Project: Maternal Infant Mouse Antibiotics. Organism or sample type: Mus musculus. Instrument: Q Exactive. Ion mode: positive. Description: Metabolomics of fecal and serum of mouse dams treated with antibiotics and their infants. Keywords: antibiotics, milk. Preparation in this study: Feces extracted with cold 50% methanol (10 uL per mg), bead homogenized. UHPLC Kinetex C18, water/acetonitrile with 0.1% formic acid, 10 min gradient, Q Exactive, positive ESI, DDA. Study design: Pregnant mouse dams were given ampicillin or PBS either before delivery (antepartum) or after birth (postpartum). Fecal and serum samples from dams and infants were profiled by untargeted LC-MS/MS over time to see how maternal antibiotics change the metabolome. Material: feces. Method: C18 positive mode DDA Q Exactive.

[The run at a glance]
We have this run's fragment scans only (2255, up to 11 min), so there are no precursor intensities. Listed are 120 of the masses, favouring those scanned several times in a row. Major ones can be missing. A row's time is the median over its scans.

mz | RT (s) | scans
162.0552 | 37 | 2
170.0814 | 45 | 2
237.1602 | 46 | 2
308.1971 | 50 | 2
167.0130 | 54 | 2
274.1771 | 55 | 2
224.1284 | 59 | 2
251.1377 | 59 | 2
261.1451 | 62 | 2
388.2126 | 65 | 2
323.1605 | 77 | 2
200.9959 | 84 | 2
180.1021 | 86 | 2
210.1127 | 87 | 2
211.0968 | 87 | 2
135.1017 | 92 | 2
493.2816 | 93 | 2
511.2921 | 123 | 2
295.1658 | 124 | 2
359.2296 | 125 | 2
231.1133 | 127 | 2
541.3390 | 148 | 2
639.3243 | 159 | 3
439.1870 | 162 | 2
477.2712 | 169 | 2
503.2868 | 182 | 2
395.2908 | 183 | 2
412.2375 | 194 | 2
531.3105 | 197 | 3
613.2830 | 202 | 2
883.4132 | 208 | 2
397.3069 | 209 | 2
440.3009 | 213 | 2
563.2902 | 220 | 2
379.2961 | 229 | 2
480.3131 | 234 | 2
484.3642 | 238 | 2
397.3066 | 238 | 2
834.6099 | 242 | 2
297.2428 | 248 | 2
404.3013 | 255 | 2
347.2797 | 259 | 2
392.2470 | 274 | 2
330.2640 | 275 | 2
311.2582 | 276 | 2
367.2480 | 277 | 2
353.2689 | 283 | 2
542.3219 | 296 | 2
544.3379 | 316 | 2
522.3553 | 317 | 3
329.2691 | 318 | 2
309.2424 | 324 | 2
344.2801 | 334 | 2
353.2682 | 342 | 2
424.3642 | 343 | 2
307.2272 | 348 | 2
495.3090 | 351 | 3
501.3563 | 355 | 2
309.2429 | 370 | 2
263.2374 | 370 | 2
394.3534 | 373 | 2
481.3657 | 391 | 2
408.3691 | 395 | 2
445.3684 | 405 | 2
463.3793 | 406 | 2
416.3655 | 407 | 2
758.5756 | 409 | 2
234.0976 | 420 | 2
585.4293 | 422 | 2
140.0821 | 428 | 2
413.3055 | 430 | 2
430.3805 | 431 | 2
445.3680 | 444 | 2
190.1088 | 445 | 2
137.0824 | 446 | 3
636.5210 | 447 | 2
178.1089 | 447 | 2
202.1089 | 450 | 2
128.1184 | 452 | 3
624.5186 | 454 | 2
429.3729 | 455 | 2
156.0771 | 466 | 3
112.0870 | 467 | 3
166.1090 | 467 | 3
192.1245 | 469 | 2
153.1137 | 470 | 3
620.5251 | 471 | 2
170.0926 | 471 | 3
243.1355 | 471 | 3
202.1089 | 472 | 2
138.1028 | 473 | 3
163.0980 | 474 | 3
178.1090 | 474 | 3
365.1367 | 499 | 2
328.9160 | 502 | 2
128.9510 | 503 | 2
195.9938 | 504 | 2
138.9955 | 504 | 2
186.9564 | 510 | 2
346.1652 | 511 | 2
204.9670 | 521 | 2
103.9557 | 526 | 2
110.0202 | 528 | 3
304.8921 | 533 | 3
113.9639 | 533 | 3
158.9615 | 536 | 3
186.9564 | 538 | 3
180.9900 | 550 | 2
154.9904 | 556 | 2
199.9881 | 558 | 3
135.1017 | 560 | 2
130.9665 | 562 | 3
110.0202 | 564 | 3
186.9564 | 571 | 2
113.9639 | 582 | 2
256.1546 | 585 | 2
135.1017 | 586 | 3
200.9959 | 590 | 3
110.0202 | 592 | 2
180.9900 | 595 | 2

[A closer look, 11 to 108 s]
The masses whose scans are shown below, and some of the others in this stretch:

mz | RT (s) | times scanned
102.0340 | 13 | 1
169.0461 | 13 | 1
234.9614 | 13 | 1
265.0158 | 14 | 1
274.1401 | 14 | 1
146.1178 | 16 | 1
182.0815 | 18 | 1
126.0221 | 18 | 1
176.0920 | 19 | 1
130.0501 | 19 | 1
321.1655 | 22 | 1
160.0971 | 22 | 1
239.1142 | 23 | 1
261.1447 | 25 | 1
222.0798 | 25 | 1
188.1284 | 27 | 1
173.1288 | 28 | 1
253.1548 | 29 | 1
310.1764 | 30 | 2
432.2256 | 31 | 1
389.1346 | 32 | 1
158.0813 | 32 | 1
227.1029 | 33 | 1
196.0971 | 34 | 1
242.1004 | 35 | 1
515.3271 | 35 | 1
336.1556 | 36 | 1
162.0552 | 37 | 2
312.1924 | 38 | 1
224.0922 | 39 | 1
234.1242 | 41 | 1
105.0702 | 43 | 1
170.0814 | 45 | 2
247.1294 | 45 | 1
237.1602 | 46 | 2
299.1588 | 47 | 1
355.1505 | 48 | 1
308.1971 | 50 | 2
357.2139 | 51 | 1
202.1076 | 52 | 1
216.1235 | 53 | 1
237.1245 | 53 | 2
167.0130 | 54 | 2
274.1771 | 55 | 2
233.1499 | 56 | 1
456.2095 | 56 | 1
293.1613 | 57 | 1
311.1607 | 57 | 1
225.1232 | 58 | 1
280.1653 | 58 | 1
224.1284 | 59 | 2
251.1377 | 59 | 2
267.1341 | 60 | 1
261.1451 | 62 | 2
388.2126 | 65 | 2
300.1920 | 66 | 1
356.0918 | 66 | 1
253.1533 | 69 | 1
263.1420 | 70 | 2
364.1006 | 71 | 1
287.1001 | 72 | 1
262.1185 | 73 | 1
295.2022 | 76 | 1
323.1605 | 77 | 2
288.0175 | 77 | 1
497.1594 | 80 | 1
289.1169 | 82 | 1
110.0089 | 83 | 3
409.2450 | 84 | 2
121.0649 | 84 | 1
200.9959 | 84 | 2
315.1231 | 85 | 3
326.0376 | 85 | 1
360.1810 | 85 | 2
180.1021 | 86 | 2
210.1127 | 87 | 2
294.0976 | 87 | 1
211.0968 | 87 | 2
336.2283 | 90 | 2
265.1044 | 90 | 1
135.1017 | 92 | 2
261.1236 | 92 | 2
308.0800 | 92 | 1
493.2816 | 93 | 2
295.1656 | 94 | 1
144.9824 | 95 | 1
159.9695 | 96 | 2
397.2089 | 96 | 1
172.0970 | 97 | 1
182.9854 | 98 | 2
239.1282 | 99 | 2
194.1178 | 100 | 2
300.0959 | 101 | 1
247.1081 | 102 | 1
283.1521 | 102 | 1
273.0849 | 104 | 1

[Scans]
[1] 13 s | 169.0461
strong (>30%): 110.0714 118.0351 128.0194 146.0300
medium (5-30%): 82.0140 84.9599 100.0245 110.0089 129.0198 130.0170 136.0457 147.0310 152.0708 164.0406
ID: Probably not a sample metabolite as such: magnesium adduct ion, MgC5H9N2O3+. A better scan would help confirm this.

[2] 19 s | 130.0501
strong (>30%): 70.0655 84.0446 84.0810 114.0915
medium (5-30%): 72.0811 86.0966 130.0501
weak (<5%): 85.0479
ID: Best ion formula, uncertain: C5H8NO3+.
Peak assignments: 130.0501 C5H8NO3+ (precursor); 84.0446 C4H6NO+ (CH2O2 lost)

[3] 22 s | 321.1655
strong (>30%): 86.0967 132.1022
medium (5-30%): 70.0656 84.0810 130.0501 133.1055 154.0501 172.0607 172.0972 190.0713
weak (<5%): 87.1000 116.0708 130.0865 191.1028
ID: Fragments with one fitting formula: 172.0972 C8H14NO3+, 172.0607 C7H10NO4+, 132.1022 C6H14NO2+, 130.0501 C5H8NO3+, 86.0967 C5H12N+, 84.0810 C5H10N+, 70.0656 C4H8N+. Possible markers: 86.0967 (leucine or isoleucine immonium). Ranked ion formulas (unconfirmed): C13H25N2O7+ 0.33.

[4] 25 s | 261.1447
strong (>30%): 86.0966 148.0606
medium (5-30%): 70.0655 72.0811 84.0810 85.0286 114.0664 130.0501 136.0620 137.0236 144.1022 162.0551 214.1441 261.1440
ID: Tentatively Leu-Glu, CC(C)CC(N)C(=O)NC(CCC(=O)O)C(=O)O or a related isomer (C11H20N2O5, [M+H]+). Class: Carboxylic acids and derivatives.
Structure candidates for C11H20N2O5 [M+H]+, most likely first: Leu-Glu, CC(C)CC(N)C(=O)NC(CCC(=O)O)C(=O)O 0.25; Isoleucylglutamate, CCC(C)C(N)C(=O)NC(CCC(=O)O)C(=O)O 0.07; something else 0.68
Peak assignments: 261.1440 C11H21N2O5+ (precursor); 162.0551 C9H8NO2+; 148.0606 C5H10NO4+ (C6H11NO lost); 144.1022 C7H14NO2+ (C4H7NO3 lost); 137.0236 C7H5O3+; 130.0501 C5H8NO3+ (C6H13NO2 lost); 86.0966 C5H12N+ (C6H9NO5 lost); 85.0286 C4H5O2+ (C7H16N2O3 lost); 84.0810 C5H10N+ (C6H11NO5 lost); 72.0811 C4H10N+ (C7H11NO5 lost); 70.0655 C4H8N+ (C7H13NO5 lost)

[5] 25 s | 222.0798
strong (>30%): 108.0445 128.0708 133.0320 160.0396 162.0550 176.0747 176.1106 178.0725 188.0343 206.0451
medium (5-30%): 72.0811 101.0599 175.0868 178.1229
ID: C8H16NO4S+; most likely C8H15NO4S as [M+H]+. No structure assigned.

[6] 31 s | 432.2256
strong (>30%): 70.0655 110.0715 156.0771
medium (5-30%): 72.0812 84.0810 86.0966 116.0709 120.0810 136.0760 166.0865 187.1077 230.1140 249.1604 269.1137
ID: Fragments with one fitting formula: 166.0865 C9H12NO2+, 156.0771 C6H10N3O2+, 136.0760 C8H10NO+, 120.0810 C8H10N+, 116.0709 C5H10NO2+, 110.0715 C5H8N3+, 86.0966 C5H12N+, 84.0810 C5H10N+, 72.0812 C4H10N+, 70.0655 C4H8N+. Possible markers: 136.0760 (tyrosine immonium), 120.0810 (phenylalanine immonium), 110.0715 (histidine immonium).

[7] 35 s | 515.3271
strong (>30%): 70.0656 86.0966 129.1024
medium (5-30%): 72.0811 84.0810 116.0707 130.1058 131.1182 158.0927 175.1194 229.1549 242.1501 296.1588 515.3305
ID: Fragments with one fitting formula: 158.0927 C6H12N3O2+, 131.1182 C6H15N2O+, 129.1024 C6H13N2O+, 116.0707 C5H10NO2+, 86.0966 C5H12N+, 84.0810 C5H10N+, 72.0811 C4H10N+, 70.0656 C4H8N+. Possible markers: 86.0966 (leucine or isoleucine immonium), 84.0810 (lysine or pipecolate immonium), 70.0656 (proline immonium).

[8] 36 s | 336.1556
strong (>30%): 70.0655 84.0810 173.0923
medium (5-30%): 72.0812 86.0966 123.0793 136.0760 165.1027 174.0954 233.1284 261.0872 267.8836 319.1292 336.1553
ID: Tentatively Tyr-Pro-Gly, NC(Cc1ccc(O)cc1)C(=O)N1CCCC1C(=O)NCC(=O)O or a related isomer (C16H21N3O5, [M+H]+). Class: Carboxylic acids and derivatives.
Peak assignments: 336.1553 C16H22N3O5+ (precursor); 319.1292 C16H19N2O5+ (NH3 lost); 261.0872 C13H13N2O4+ (C3H9NO lost); 233.1284 C13H17N2O2+ (C3H5NO3 lost); 173.0923 C7H13N2O3+ (C9H9NO2 lost); 165.1027 C9H13N2O+ (C7H9NO4 lost); 136.0760 C8H10NO+; 86.0966 C5H12N+; 84.0810 C5H10N+; 72.0812 C4H10N+; 70.0655 C4H8N+

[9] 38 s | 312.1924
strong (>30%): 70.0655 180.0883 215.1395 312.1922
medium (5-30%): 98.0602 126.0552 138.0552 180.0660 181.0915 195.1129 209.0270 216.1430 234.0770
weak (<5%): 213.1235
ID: Tentatively Pro-Pro-Val, CC(C)C(NC(=O)C1CCCN1C(=O)C1CCCN1)C(=O)O or a related isomer (C15H25N3O4, [M+H]+). Class: Polypeptides.
Peak assignments: 312.1922 C15H26N3O4+ (precursor); 215.1395 C10H19N2O3+ (C5H7NO lost); 213.1235 C10H17N2O3+ (C5H9NO lost); 195.1129 C10H15N2O2+ (C5H11NO2 lost); 180.0660 C9H10NO3+ (C6H16N2O lost); 138.0552 C7H8NO2+ (C8H18N2O2 lost); 126.0552 C6H8NO2+ (C9H18N2O2 lost); 98.0602 C5H8NO+; 70.0655 C4H8N+

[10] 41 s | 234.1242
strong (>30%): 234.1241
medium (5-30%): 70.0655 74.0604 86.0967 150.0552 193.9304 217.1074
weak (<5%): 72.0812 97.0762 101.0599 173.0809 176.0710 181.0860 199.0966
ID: C12H16N3O2+; most likely C12H15N3O2 as [M+H]+. No structure assigned.
Peak assignments: 234.1241 C12H16N3O2+ (precursor); 176.0710 C10H10NO2+ (C2H6N2 lost); 150.0552 C8H8NO2+ (C4H8N2 lost); 101.0599 C5H9O2+ (C7H7N3 lost); 97.0762 C5H9N2+ (C7H7NO2 lost); 86.0967 C5H12N+ (C7H4N2O2 lost); 74.0604 C3H8NO+ (C9H8N2O lost); 72.0812 C4H10N+ (C8H6N2O2 lost); 70.0655 C4H8N+ (C8H8N2O2 lost)

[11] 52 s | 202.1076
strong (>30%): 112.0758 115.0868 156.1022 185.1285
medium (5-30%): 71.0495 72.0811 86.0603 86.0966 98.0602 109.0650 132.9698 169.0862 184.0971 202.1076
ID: C9H16NO4+; most likely C9H15NO4 as [M+H]+. No structure assigned. Class: Carboxylic acids and derivatives.
Peak assignments: 202.1076 C9H16NO4+ (precursor); 184.0971 C9H14NO3+ (H2O lost); 156.1022 C8H14NO2+ (CH2O2 lost); 112.0758 C6H10NO+ (C3H6O3 lost); 109.0650 C7H9O+ (C2H7NO3 lost); 98.0602 C5H8NO+ (C4H8O3 lost); 86.0966 C5H12N+ (C4H4O4 lost); 86.0603 C4H8NO+ (C5H8O3 lost); 72.0811 C4H10N+ (C5H6O4 lost); 71.0495 C4H7O+ (C5H9NO3 lost)

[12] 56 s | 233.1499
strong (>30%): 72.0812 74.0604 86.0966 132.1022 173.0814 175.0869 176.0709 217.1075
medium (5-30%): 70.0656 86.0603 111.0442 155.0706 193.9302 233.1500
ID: C10H21N2O4+; most likely C10H20N2O4 as [M+H]+. No structure assigned. Class: Carboxylic acids and derivatives.
Peak assignments: 233.1500 C10H21N2O4+ (precursor); 173.0814 C8H13O4+ (C2H8N2 lost); 155.0706 C8H11O3+; 132.1022 C6H14NO2+ (C4H7NO2 lost); 111.0442 C6H7O2+; 86.0966 C5H12N+ (C5H9NO4 lost); 86.0603 C4H8NO+ (C6H13NO3 lost); 74.0604 C3H8NO+ (C7H13NO3 lost); 72.0812 C4H10N+ (C6H11NO4 lost); 70.0656 C4H8N+ (C6H13NO4 lost)

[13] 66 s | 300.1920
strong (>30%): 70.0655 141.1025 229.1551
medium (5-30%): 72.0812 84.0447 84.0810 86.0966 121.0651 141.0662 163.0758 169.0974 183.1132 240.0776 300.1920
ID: Tentatively Ala-Pro-Ile, CCC(C)C(NC(=O)C1CCCN1C(=O)C(C)N)C(=O)O or a related isomer (C14H25N3O4, [M+H]+).
Structure candidates for C14H25N3O4 [M+H]+, most likely first: Ala-Pro-Ile, CCC(C)C(NC(=O)C1CCCN1C(=O)C(C)N)C(=O)O 0.08; Ala-Pro-Leu, CC(C)CC(NC(=O)C1CCCN1C(=O)C(C)N)C(=O)O 0.03; something else 0.89
Peak assignments: 300.1920 C14H26N3O4+ (precursor); 229.1551 C11H21N2O3+ (C3H5NO lost); 183.1132 C9H15N2O2+ (C5H11NO2 lost); 169.0974 C8H13N2O2+ (C6H13NO2 lost); 163.0758 C10H11O2+; 141.1025 C7H13N2O+ (C7H13NO3 lost); 141.0662 C6H9N2O2+ (C8H17NO2 lost); 121.0651 C8H9O+ (C6H17N3O3 lost); 86.0966 C5H12N+; 84.0810 C5H10N+; 84.0447 C4H6NO+; 72.0812 C4H10N+; 70.0655 C4H8N+

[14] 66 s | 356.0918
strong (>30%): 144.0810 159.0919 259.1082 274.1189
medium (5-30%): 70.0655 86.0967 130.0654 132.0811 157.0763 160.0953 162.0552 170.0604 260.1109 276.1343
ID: C14H18N3O6S+; most likely C14H17N3O6S as [M+H]+. No structure assigned. Class: Carboxylic acids and derivatives.
Structure candidates for C14H17N3O6S [M+H]+, most likely first: NC(Cc1c[nH]c2ccccc12)C(=O)NC(CS(=O)(=O)O)C(=O)O (in silico) 0.17; something else 0.83
Peak assignments: 276.1343 C14H18N3O3+ (SO3 lost); 274.1189 C14H16N3O3+ (H2O3S lost); 259.1082 C14H15N2O3+ (H3NO3S lost); 162.0552 C9H8NO2+ (C5H10N2O4S lost); 159.0919 C10H11N2+ (C4H7NO6S lost); 157.0763 C10H9N2+ (C4H9NO6S lost); 144.0810 C10H10N+; 132.0811 C9H10N+; 130.0654 C9H8N+; 86.0967 C5H12N+; 70.0655 C4H8N+

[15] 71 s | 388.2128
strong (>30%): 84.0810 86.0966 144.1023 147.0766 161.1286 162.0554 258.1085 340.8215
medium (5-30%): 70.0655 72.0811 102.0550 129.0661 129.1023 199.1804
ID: Fragments with one fitting formula: 161.1286 C7H17N2O2+, 147.0766 C5H11N2O3+, 144.1023 C7H14NO2+, 129.1023 C6H13N2O+, 129.0661 C5H9N2O2+, 102.0550 C4H8NO2+, 86.0966 C5H12N+, 84.0810 C5H10N+, 72.0811 C4H10N+, 70.0655 C4H8N+. Possible markers: 86.0966 (leucine or isoleucine immonium), 84.0810 (lysine or pipecolate immonium), 70.0655 (proline immonium).

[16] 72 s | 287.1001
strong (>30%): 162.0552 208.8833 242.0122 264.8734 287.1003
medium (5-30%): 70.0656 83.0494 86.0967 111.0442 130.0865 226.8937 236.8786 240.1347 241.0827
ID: C13H16N2NaO4+; most likely C13H16N2O4 as [M+Na]+. No structure assigned.

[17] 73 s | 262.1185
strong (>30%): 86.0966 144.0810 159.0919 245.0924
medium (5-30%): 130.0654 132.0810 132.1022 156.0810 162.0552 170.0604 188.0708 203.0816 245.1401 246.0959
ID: Likely Trp-gly, NC(Cc1c[nH]c2ccccc12)C(=O)NCC(=O)O or a close isomer (C13H15N3O3, [M+H]+). Class: Carboxylic acids and derivatives.
Peak assignments: 245.0924 C13H13N2O3+ (NH3 lost); 203.0816 C11H11N2O2+ (C2H5NO lost); 188.0708 C11H10NO2+ (C2H6N2O lost); 170.0604 C11H8NO+ (C2H8N2O2 lost); 162.0552 C9H8NO2+ (C4H8N2O lost); 159.0919 C10H11N2+ (C3H5NO3 lost); 156.0810 C11H10N+ (C2H6N2O3 lost); 144.0810 C10H10N+ (C3H6N2O3 lost); 132.0810 C9H10N+ (C4H6N2O3 lost); 130.0654 C9H8N+ (C4H8N2O3 lost); 86.0966 C5H12N+ (C8H4N2O3 lost)

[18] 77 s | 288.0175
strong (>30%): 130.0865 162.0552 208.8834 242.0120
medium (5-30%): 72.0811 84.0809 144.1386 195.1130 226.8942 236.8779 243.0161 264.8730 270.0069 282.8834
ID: C10H10NO7S+; most likely C10H9NO7S as [M+H]+. No structure assigned. Much of the strong signal is not assigned to this ion.

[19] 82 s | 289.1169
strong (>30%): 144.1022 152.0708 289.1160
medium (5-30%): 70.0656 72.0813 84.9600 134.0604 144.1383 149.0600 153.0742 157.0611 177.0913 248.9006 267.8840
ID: C13H18N2NaO4+; most likely C13H18N2O4 as [M+Na]+. No structure assigned. This ion alone may not settle the call.
Peak assignments: 289.1160 C13H18N2NaO4+ (precursor); 177.0913 C11H13O2+ (C2H5N2NaO2 lost); 157.0611 C6H9N2O3+ (C7H9NaO lost); 152.0708 C8H10NO2+ (C5H8NNaO2 lost); 149.0600 C9H9O2+ (C4H9N2NaO2 lost); 144.1022 C7H14NO2+ (C6H4NNaO2 lost); 134.0604 C8H8NO+ (C5H10NNaO3 lost); 72.0813 C4H10N+; 70.0656 C4H8N+

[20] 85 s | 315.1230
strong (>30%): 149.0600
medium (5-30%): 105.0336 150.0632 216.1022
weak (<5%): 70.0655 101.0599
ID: Likely Diethylene glycol dibenzoate, O=C(OCCOCCOC(=O)c1ccccc1)c1ccccc1 (C18H18O5, [M+H]+). A better scan would help confirm this.
Structure candidates for C18H18O5 [M+H]+, most likely first: Diethylene glycol dibenzoate, O=C(OCCOCCOC(=O)c1ccccc1)c1ccccc1 0.74; something else 0.26
Peak assignments: 149.0600 C9H9O2+ (*CCOC(=O)c1ccccc1); 105.0336 C7H5O+ benzoyl; 101.0599 C5H9O2+

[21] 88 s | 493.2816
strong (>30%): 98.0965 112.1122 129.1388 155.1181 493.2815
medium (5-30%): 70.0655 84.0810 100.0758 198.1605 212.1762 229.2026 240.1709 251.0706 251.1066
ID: Tentatively O=C1C2c3cc(ccc3OC2c2ccc(O)cc2)C2CC(O)=NCCCN1CCCCNCCCN2 or a related isomer (C28H36N4O4, [M+H]+). Class: 2-arylbenzofuran flavonoids.
Structure candidates for C28H36N4O4 [M+H]+, most likely first: O=C1C2c3cc(ccc3OC2c2ccc(O)cc2)C2CC(O)=NCCCN1CCCCNCCCN2 0.36; O=C1CC2NCCCNCCCCN(CCCN1)C(=O)C1c3c(cccc32)OC1c1ccc(O)cc1 0.12; O=C1CC2NCCCNCCCCN(CCCN1)C(=O)C=Cc1ccc(O)c(c1)Oc1ccc2cc1 0.09; O=C1CC2NCCCCNCCCN(CCCN1)C(=O)C1c3cc2ccc3OC1c1ccc(O)cc1 0.06; something else 0.37
Peak assignments: 493.2815 C28H37N4O4+ (precursor); 251.1066 C17H15O2+; 251.0706 C16H11O3+; 240.1709 C12H22N3O2+; 229.2026 C11H25N4O+; 212.1762 C11H22N3O+; 198.1605 C10H20N3O+; 155.1181 C8H15N2O+; 129.1388 C7H17N2+; 112.1122 C7H14N+; 100.0758 C5H10NO+; 98.0965 C6H12N+; 84.0810 C5H10N+; 70.0655 C4H8N+

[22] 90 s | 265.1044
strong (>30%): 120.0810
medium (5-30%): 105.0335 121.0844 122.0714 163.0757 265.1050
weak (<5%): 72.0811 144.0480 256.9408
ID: Ranked ion formulas (unconfirmed): C10H13N6O3+ 0.62. Top candidate: [M+H]+ of C10H12N6O3. Assuming C10H13N6O3+: peaks explained: 122.0714 C6H8N3+, 72.0811 C4H10N+.

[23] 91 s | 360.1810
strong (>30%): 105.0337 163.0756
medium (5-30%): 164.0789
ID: [M+NH4]+ of C20H22O5; best candidate, uncertain: Di(propylene glycol) dibenzoate, CC(COCC(C)OC(=O)c1ccccc1)OC(=O)c1ccccc1. Class: Benzene and substituted derivatives.
Structure candidates for C20H22O5 [M+NH4]+, most likely first: Di(propylene glycol) dibenzoate, CC(COCC(C)OC(=O)c1ccccc1)OC(=O)c1ccccc1 0.63; 2-(2-benzoyloxypropoxy)propyl benzoate, CC(COC(=O)c1ccccc1)OCC(C)OC(=O)c1ccccc1 0.14; 2-(1-benzoyloxypropan-2-yloxy)propyl benzoate, CC(COC(=O)c1ccccc1)OC(C)COC(=O)c1ccccc1 0.06; 3-(3-benzoyloxypropoxy)propyl benzoate, O=C(OCCCOCCCOC(=O)c1ccccc1)c1ccccc1 0.04; something else 0.13
Peak assignments: 163.0756 C10H11O2+ (C10H15NO3 lost); 105.0337 C7H5O+

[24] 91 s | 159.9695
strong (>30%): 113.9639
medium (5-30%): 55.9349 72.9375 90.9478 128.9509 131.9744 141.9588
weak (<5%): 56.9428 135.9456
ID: Reads as inorganic or metal-containing ion.

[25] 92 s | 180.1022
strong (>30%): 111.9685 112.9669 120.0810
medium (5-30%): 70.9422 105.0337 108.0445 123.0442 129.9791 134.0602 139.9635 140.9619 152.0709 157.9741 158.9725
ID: Composition C10H14NO2+; not identified further. Much of the strong signal is not assigned to this ion.

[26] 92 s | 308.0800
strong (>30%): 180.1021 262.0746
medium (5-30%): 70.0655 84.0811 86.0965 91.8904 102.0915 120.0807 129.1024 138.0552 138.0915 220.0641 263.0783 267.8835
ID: Best ion formula, uncertain: C11H18NO7S+. This ion alone may not settle the call.
Peak assignments: 262.0746 C10H16NO5S+ (CH2O2 lost); 220.0641 C8H14NO4S+ (C3H4O3 lost); 180.1021 C10H14NO2+ (CH4O5S lost); 138.0915 C8H12NO+ (C3H6O6S lost); 138.0552 C7H8NO2+ (C4H10O5S lost); 120.0807 C8H10N+ (C3H8O7S lost); 102.0915 C5H12NO+; 86.0965 C5H12N+; 84.0811 C5H10N+; 70.0655 C4H8N+

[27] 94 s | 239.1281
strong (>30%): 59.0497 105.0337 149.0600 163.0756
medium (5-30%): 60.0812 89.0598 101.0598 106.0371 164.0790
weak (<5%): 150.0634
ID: C13H19O4+; most likely C13H18O4 as [M+H]+. No structure assigned.
Peak assignments: 163.0756 C10H11O2+ (C3H8O2 lost); 149.0600 C9H9O2+ (C4H10O2 lost); 105.0337 C7H5O+ (C6H14O3 lost); 101.0598 C5H9O2+ (C8H10O2 lost); 89.0598 C4H9O2+ (C9H10O2 lost); 59.0497 C3H7O+ (C10H12O3 lost)

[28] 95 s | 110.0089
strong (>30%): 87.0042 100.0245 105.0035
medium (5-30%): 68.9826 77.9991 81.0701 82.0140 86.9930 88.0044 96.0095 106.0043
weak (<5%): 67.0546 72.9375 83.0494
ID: Probably not a sample metabolite as such: magnesium adduct ion, MgC3H4NO2+.

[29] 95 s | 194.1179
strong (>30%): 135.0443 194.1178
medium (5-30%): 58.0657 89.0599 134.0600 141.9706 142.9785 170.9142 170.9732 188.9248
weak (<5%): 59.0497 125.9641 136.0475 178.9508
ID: Best ion formula, uncertain: C11H16NO2+.
Structure candidates for C11H16NO2 [M]+, most likely first: (3-carboxyphenyl)methyl-trimethylazanium, C[N+](C)(C)Cc1cccc(C(=O)O)c1 0.36; (4-carboxyphenyl)methyl-trimethylazanium, C[N+](C)(C)Cc1ccc(C(=O)O)cc1 0.05; something else 0.59
Peak assignments: 194.1178 C11H16NO2+ (precursor); 135.0443 C8H7O2+ (C3H9N lost); 134.0600 C8H8NO+ (C3H8O lost); 59.0497 C3H7O+ (C8H9NO lost); 58.0657 C3H8N+ (C8H8O2 lost)

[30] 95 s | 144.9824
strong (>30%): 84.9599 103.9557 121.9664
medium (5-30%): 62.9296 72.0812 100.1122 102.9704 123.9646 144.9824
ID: Reads as inorganic or metal-containing ion.

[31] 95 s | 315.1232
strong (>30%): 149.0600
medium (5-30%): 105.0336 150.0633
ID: Likely Diethylene glycol dibenzoate, O=C(OCCOCCOC(=O)c1ccccc1)c1ccccc1 (C18H18O5, [M+H]+).
Structure candidates for C18H18O5 [M+H]+, most likely first: Diethylene glycol dibenzoate, O=C(OCCOCCOC(=O)c1ccccc1)c1ccccc1 0.84; something else 0.16
Peak assignments: 149.0600 C9H9O2+ (*CCOC(=O)c1ccccc1); 105.0336 C7H5O+ benzoyl

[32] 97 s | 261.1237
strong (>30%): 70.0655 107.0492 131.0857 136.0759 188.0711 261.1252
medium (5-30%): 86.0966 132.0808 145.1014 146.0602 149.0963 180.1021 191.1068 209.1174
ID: Tentatively cyclo(tyrosyl-prolyl), O=C1NC(Cc2ccc(O)cc2)C(=O)N2CCCC12 or a related isomer (C14H16N2O3, [M+H]+). Class: Carboxylic acids and derivatives.
Peak assignments: 261.1252 C14H17N2O3+ (precursor); 191.1068 C12H15O2+ (C2H2N2O lost); 188.0711 C11H10NO2+ (C3H7NO lost); 180.1021 C10H14NO2+ (C4H3NO lost); 149.0963 C10H13O+ (C4H4N2O2 lost); 146.0602 C9H8NO+ (C5H9NO2 lost); 145.1014 C11H13+ (C3H4N2O3 lost); 136.0759 C8H10NO+ (C6H7NO2 lost); 132.0808 C9H10N+ (C5H7NO3 lost); 131.0857 C10H11+ (C4H6N2O3 lost); 107.0492 C7H7O+ (C7H10N2O2 lost); 86.0966 C5H12N+ (C9H5NO3 lost); 70.0655 C4H8N+ (C10H9NO3 lost)

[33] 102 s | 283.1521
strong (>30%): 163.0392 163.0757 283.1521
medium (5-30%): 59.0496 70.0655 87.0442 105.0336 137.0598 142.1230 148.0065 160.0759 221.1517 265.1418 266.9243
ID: Precursor loses H2O to 265.1418. Fragments with one fitting formula: 142.1230 C8H16NO+, 87.0442 C4H7O2+, 70.0655 C4H8N+, 59.0496 C3H7O+. Possible markers: 70.0655 (proline immonium).

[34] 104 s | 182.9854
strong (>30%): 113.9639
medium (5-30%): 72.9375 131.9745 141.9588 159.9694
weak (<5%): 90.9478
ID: Reads as inorganic or metal-containing ion.

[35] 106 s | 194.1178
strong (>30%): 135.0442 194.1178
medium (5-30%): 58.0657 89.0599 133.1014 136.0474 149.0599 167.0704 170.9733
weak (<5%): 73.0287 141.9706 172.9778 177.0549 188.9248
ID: Best ion formula, uncertain: C11H16NO2+.
Structure candidates for C11H16NO2 [M]+, most likely first: (3-carboxyphenyl)methyl-trimethylazanium, C[N+](C)(C)Cc1cccc(C(=O)O)c1 0.35; (4-carboxyphenyl)methyl-trimethylazanium, C[N+](C)(C)Cc1ccc(C(=O)O)cc1 0.05; something else 0.60
Peak assignments: 194.1178 C11H16NO2+ (precursor); 149.0599 C9H9O2+ (C2H7N lost); 135.0442 C8H7O2+ (C3H9N lost); 133.1014 C10H13+ (CH3NO2 lost); 73.0287 C3H5O2+ (C8H11N lost); 58.0657 C3H8N+ (C8H8O2 lost)

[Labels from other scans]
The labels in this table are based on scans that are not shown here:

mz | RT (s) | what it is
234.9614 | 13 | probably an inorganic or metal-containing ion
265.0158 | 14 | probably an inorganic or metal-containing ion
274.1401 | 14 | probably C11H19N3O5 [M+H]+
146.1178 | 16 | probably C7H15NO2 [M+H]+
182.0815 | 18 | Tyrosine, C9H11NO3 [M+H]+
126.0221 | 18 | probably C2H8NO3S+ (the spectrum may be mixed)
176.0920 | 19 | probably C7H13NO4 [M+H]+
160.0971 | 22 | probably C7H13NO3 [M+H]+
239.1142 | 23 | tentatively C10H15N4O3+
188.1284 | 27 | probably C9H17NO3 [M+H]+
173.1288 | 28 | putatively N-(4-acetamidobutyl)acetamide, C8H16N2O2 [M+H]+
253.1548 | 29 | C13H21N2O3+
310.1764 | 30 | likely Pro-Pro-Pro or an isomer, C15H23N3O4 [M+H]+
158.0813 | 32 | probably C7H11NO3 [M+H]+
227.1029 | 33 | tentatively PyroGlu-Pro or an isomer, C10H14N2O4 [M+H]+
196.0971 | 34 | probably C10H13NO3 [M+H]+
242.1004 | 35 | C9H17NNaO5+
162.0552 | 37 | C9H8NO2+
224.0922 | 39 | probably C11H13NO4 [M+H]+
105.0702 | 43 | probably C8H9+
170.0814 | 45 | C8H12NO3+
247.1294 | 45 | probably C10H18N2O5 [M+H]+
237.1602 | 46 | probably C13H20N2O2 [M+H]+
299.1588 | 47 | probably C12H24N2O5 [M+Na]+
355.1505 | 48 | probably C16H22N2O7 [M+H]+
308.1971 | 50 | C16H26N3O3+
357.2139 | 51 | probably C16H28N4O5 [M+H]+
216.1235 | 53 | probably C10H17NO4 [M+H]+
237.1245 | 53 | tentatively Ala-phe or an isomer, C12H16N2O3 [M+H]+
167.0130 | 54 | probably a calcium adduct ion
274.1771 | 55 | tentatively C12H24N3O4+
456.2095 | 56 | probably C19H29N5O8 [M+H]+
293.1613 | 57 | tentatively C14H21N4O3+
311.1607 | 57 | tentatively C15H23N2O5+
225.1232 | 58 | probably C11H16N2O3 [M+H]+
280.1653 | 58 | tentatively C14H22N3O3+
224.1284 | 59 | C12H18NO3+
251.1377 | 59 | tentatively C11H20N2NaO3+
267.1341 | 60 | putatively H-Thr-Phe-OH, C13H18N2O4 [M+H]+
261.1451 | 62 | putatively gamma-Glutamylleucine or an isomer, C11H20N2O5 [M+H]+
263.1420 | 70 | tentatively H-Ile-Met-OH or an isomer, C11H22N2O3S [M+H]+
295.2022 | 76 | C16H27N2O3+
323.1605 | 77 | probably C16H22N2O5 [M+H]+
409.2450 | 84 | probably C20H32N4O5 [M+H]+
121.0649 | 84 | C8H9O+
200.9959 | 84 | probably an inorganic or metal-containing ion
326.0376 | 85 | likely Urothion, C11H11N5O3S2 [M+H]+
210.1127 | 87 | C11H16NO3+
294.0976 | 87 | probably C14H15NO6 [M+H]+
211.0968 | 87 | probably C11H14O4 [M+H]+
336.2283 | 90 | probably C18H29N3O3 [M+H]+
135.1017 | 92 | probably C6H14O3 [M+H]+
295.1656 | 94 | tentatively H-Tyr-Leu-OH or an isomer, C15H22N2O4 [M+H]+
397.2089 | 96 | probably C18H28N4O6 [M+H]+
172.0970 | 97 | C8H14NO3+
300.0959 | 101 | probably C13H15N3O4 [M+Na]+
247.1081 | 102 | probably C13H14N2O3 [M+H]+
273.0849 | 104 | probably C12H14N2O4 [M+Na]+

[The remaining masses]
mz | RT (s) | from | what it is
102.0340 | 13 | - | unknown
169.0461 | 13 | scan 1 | probably a magnesium adduct ion
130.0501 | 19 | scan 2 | tentatively C5H8NO3+
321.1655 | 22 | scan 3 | unknown
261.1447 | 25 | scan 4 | tentatively Leu-Glu or an isomer, C11H20N2O5 [M+H]+
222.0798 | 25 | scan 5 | probably C8H15NO4S [M+H]+
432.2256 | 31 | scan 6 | unknown
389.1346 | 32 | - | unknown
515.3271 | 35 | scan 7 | unknown
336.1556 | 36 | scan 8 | tentatively Tyr-Pro-Gly or an isomer, C16H21N3O5 [M+H]+
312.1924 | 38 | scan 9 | tentatively Pro-Pro-Val or an isomer, C15H25N3O4 [M+H]+
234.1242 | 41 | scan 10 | probably C12H15N3O2 [M+H]+
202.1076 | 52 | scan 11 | probably C9H15NO4 [M+H]+
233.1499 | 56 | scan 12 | probably C10H20N2O4 [M+H]+
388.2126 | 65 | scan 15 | unknown
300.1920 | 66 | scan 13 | tentatively Ala-Pro-Ile or an isomer, C14H25N3O4 [M+H]+
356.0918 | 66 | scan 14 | probably C14H17N3O6S [M+H]+
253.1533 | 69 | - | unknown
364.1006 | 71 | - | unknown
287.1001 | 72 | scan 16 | probably C13H16N2O4 [M+Na]+
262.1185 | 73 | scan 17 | likely Trp-gly or an isomer, C13H15N3O3 [M+H]+
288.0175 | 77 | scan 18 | probably C10H9NO7S [M+H]+ (the spectrum may be mixed)
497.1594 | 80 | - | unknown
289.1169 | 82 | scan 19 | probably C13H18N2O4 [M+Na]+
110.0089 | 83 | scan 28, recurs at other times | probably a magnesium adduct ion (perhaps background, or a peak's tail)
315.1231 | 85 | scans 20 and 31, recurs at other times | likely Diethylene glycol dibenzoate, C18H18O5 [M+H]+, usually a lab contaminant (perhaps background, or a peak's tail)
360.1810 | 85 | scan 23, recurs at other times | tentatively Di(propylene glycol) dibenzoate, C20H22O5 [M+NH4]+, usually a lab contaminant (perhaps background, or a peak's tail)
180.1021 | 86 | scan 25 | probably C10H14NO2+ (the spectrum may be mixed)
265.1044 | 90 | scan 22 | unknown
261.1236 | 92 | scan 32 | tentatively cyclo(tyrosyl-prolyl) or an isomer, C14H16N2O3 [M+H]+
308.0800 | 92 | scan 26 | tentatively C11H18NO7S+
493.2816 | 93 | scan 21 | tentatively O=C1C2c3cc(ccc3OC2c2ccc(O)cc2)C2CC(O)=NCCCN1CCCCNCCCN2 or an isomer, C28H36N4O4 [M+H]+
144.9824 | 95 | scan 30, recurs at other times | probably an inorganic or metal-containing ion (perhaps background, or a peak's tail)
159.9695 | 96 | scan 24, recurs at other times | probably an inorganic or metal-containing ion (perhaps background, or a peak's tail)
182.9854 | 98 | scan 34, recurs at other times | probably an inorganic or metal-containing ion (perhaps background, or a peak's tail)
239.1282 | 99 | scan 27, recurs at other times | probably C13H18O4 [M+H]+ (perhaps background, or a peak's tail)
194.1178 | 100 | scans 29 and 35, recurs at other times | tentatively C11H16NO2+ (perhaps background, or a peak's tail)
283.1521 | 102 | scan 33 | unknown